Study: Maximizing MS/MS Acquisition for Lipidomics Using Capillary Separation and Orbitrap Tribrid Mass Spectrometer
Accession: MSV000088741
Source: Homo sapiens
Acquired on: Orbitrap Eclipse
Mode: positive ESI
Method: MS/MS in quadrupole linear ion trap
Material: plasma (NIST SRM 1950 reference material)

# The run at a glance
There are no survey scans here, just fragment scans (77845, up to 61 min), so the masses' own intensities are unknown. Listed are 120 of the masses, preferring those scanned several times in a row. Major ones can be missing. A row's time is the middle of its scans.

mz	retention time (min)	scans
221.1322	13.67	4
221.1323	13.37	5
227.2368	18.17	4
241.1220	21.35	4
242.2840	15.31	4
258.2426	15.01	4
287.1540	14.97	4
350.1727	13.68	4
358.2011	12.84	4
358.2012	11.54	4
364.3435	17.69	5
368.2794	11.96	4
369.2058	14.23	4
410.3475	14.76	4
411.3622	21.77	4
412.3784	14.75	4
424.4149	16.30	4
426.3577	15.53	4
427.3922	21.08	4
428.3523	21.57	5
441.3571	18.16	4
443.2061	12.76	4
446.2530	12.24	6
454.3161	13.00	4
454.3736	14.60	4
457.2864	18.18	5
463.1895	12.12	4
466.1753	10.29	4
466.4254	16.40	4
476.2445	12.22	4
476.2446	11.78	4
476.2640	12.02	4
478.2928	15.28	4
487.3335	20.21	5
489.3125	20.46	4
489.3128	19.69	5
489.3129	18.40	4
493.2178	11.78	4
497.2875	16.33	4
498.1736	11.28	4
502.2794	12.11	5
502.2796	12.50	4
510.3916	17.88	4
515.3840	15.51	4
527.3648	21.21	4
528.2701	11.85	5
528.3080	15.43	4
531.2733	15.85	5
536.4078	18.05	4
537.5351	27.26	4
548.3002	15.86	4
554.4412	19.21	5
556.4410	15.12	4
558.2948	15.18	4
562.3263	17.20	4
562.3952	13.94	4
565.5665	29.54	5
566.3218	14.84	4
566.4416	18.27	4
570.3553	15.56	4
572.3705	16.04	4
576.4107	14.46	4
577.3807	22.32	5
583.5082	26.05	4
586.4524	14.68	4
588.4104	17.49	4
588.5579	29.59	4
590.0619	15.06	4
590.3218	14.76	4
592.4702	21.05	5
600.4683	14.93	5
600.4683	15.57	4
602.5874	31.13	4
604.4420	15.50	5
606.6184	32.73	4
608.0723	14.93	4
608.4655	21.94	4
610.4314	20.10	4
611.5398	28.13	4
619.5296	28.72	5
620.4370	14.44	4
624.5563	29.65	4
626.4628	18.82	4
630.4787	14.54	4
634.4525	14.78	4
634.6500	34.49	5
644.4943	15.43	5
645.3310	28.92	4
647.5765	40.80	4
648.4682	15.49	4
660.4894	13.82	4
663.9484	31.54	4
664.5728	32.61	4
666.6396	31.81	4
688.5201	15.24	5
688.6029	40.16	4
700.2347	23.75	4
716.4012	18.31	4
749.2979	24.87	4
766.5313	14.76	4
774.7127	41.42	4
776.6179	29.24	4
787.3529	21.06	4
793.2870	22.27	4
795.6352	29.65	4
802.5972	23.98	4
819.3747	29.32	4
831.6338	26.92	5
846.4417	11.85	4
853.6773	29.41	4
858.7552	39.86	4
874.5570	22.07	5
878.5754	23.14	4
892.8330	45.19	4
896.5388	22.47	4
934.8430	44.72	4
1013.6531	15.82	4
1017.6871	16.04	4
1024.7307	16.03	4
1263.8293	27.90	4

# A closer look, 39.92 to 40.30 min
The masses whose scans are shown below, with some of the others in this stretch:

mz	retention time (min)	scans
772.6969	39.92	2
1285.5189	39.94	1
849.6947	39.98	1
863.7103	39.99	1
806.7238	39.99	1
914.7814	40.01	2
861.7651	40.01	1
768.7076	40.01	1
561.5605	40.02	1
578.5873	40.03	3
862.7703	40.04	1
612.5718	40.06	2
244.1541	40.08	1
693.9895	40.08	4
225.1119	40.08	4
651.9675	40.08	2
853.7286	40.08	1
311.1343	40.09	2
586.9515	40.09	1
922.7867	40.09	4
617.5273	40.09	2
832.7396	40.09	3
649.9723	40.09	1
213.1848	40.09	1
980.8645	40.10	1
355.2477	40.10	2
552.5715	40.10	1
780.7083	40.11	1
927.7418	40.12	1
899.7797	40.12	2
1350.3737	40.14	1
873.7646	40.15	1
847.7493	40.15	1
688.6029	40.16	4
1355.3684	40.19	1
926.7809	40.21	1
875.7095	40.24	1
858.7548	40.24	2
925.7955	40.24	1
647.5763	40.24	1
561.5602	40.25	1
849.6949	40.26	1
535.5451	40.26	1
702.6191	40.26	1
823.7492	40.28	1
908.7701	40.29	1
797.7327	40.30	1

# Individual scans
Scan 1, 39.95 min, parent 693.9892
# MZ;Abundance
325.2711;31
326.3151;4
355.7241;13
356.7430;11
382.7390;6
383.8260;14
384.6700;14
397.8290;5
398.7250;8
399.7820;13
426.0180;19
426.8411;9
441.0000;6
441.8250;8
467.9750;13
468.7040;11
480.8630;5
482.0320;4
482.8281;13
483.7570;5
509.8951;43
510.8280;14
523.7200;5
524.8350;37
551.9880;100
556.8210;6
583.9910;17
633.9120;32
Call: Reads as inorganic or metal-containing ion.

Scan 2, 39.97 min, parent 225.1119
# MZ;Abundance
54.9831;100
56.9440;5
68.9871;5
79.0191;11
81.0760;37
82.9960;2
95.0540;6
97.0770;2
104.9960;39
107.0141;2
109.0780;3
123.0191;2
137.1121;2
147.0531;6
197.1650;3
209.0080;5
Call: Composition C12H17O4+; not identified further. This scan alone may not settle the call.

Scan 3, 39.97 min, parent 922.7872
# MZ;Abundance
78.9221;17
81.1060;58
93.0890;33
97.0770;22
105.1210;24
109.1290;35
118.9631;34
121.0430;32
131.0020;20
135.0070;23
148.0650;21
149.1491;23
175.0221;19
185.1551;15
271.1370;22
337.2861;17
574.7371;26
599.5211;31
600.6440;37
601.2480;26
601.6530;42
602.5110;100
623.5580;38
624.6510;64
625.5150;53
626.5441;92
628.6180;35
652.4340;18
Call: Composition C59H104NO6+; not identified further.

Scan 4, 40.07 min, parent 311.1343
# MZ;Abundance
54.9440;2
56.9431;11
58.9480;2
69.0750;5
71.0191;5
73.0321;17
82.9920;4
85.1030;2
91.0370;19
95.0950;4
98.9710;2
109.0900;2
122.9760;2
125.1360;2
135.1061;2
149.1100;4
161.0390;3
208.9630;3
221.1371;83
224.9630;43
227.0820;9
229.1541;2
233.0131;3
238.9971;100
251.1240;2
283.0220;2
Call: Reads as siloxane background ion. This scan alone may not settle the call.

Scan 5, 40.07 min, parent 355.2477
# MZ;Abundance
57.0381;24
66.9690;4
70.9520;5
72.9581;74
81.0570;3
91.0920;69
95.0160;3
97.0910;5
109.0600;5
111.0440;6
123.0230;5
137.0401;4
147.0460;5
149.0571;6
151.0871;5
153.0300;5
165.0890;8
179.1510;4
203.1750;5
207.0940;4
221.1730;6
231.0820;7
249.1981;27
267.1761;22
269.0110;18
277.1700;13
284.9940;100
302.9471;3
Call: Tentative composition C20H35O5+. This ion alone may not settle the call. Much of the strong signal is not assigned to this ion.

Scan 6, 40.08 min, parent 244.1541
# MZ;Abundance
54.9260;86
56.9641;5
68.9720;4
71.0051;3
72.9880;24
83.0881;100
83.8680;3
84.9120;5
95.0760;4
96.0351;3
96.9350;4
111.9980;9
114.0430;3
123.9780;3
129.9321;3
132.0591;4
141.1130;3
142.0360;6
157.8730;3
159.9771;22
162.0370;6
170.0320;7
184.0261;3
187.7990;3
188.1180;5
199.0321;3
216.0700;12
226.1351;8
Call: Tentative composition C12H22NO4+. Much of the strong signal is not assigned to this ion.

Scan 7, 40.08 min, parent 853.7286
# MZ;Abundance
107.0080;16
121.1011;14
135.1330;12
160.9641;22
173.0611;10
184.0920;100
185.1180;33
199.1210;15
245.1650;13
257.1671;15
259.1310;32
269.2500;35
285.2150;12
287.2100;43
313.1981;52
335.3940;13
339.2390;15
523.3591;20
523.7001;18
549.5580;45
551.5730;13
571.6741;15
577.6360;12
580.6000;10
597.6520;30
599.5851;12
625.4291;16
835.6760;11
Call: Tentative composition C55H97O6+.

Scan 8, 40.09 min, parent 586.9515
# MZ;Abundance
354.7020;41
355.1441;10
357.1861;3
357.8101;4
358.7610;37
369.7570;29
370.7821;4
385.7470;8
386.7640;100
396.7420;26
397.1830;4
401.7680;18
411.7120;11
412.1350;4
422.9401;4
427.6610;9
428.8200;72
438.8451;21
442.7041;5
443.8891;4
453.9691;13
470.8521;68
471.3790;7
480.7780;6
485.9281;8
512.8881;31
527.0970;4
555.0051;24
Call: Reads as inorganic or metal-containing ion.

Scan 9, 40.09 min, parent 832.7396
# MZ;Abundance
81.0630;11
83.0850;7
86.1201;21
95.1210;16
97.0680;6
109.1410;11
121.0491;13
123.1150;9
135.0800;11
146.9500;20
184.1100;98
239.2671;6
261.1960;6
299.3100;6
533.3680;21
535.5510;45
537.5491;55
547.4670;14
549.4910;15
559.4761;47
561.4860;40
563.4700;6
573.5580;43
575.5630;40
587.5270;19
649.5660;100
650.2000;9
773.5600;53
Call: Composition C52H98NO6+; not identified further.

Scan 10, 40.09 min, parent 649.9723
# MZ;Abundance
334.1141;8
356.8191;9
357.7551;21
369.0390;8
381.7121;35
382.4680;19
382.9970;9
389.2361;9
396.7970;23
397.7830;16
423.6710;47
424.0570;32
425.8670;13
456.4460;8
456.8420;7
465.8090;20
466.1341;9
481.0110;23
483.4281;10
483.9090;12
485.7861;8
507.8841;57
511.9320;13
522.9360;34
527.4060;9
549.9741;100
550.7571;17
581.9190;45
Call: Reads as inorganic or metal-containing ion.

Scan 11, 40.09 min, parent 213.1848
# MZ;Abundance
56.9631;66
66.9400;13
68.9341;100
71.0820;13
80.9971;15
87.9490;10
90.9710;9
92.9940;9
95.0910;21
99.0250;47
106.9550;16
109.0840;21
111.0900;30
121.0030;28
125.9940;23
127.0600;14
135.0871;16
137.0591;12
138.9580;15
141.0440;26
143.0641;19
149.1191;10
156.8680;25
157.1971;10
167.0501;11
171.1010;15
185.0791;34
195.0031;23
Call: Formula: undetermined. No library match.

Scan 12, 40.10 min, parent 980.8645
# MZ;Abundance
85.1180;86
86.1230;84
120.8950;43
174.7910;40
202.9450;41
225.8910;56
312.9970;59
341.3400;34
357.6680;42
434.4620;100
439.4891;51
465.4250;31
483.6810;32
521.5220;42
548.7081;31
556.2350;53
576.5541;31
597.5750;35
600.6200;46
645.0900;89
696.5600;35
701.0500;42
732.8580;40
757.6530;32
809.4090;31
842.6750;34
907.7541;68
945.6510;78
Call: Tentative composition C63H114NO6+. Much of the strong signal is not assigned to this ion.

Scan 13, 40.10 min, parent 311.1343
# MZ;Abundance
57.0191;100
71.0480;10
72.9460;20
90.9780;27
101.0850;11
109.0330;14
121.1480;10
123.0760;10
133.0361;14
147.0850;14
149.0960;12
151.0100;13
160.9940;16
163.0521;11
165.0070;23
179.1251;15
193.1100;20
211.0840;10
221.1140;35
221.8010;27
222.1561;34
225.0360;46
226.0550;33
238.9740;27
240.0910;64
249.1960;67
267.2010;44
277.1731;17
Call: Reads as siloxane background ion. This scan alone may not settle the call.

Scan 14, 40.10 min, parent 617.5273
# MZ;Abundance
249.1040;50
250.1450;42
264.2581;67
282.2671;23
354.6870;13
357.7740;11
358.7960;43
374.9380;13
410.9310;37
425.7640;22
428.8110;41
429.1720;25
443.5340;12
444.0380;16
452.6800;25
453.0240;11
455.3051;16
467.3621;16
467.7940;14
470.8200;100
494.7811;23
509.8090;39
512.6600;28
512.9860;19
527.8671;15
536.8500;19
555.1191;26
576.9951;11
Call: Tentative composition C41H70NaO2+. This ion alone may not settle the call. Much of the strong signal is not assigned to this ion.

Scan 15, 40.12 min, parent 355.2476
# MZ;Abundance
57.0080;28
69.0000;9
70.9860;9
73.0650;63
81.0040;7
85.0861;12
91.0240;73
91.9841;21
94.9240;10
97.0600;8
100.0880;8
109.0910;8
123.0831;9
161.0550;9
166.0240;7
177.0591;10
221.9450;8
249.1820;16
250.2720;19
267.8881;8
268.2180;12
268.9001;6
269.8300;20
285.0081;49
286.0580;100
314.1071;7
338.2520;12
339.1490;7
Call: Formula: undetermined. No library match.

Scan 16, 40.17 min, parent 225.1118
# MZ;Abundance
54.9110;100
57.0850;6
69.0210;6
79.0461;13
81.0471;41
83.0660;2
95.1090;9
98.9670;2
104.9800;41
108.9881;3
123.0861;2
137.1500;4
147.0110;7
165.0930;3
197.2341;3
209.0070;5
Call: Composition C12H17O4+; not identified further. This scan alone may not settle the call.

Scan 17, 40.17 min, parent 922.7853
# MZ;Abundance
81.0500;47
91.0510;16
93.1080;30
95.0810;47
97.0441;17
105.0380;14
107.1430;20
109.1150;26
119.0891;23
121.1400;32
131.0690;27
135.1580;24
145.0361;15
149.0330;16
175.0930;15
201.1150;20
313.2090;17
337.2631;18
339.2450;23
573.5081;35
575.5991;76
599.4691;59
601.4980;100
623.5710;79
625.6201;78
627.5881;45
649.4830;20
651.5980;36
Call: Tentative composition C59H104NO6+.

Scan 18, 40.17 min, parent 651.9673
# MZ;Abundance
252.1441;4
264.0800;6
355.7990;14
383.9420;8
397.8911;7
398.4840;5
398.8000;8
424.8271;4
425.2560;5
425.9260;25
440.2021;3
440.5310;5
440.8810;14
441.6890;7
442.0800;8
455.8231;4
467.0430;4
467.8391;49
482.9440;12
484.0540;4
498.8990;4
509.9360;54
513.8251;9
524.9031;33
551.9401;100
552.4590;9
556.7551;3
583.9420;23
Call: Reads as inorganic or metal-containing ion.

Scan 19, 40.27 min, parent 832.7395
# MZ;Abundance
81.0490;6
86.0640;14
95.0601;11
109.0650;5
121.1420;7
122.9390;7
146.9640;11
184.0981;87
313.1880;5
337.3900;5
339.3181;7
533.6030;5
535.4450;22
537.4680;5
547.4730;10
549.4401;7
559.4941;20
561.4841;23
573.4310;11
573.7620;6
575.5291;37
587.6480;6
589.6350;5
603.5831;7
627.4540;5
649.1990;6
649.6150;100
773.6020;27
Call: Lipid: TG 49:3 (C52H94O6, [M+NH4]+).
Fragment ions:
- 109.0650 C7H9O+
- 559.4941 C36H65NO3+•
- 561.4841 C36H65O4+
- 587.6480 C42H83+

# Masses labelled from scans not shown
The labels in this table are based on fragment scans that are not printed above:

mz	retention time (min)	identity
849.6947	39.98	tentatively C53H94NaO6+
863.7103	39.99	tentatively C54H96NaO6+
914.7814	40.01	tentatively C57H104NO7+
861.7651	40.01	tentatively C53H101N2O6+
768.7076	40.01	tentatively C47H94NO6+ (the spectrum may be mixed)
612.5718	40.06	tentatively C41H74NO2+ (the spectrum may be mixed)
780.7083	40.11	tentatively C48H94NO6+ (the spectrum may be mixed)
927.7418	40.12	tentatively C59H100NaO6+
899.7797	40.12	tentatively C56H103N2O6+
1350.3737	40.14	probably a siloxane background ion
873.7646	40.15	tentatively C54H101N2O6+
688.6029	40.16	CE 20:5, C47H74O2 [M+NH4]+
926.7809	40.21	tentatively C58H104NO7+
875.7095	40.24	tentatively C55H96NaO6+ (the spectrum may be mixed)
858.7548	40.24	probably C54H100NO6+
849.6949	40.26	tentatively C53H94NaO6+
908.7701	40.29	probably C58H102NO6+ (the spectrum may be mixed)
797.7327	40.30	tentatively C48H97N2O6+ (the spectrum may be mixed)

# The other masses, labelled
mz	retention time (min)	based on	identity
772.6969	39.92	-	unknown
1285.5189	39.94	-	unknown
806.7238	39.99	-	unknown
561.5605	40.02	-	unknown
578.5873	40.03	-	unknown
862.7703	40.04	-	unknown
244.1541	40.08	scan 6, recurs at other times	tentatively C12H22NO4+ (the spectrum may be mixed) (perhaps background, or a peak's tail)
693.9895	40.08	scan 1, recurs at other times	probably an inorganic or metal-containing ion (perhaps background, or a peak's tail)
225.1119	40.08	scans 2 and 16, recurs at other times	probably C12H17O4+ (perhaps background, or a peak's tail)
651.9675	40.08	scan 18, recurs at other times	probably an inorganic or metal-containing ion (perhaps background, or a peak's tail)
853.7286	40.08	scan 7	tentatively C55H97O6+
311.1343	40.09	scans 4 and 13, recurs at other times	probably a siloxane background ion (perhaps background, or a peak's tail)
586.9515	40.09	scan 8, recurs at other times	probably an inorganic or metal-containing ion (perhaps background, or a peak's tail)
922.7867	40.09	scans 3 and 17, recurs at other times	probably C59H104NO6+ (perhaps background, or a peak's tail)
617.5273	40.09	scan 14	tentatively C41H70NaO2+ (the spectrum may be mixed)
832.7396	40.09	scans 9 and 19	TG 49:3, C52H94O6 [M+NH4]+
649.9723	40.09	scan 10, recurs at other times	probably an inorganic or metal-containing ion (perhaps background, or a peak's tail)
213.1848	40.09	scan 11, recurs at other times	unknown (perhaps background, or a peak's tail)
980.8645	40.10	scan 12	tentatively C63H114NO6+ (the spectrum may be mixed)
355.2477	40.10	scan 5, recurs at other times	tentatively C20H35O5+ (the spectrum may be mixed) (perhaps background, or a peak's tail)
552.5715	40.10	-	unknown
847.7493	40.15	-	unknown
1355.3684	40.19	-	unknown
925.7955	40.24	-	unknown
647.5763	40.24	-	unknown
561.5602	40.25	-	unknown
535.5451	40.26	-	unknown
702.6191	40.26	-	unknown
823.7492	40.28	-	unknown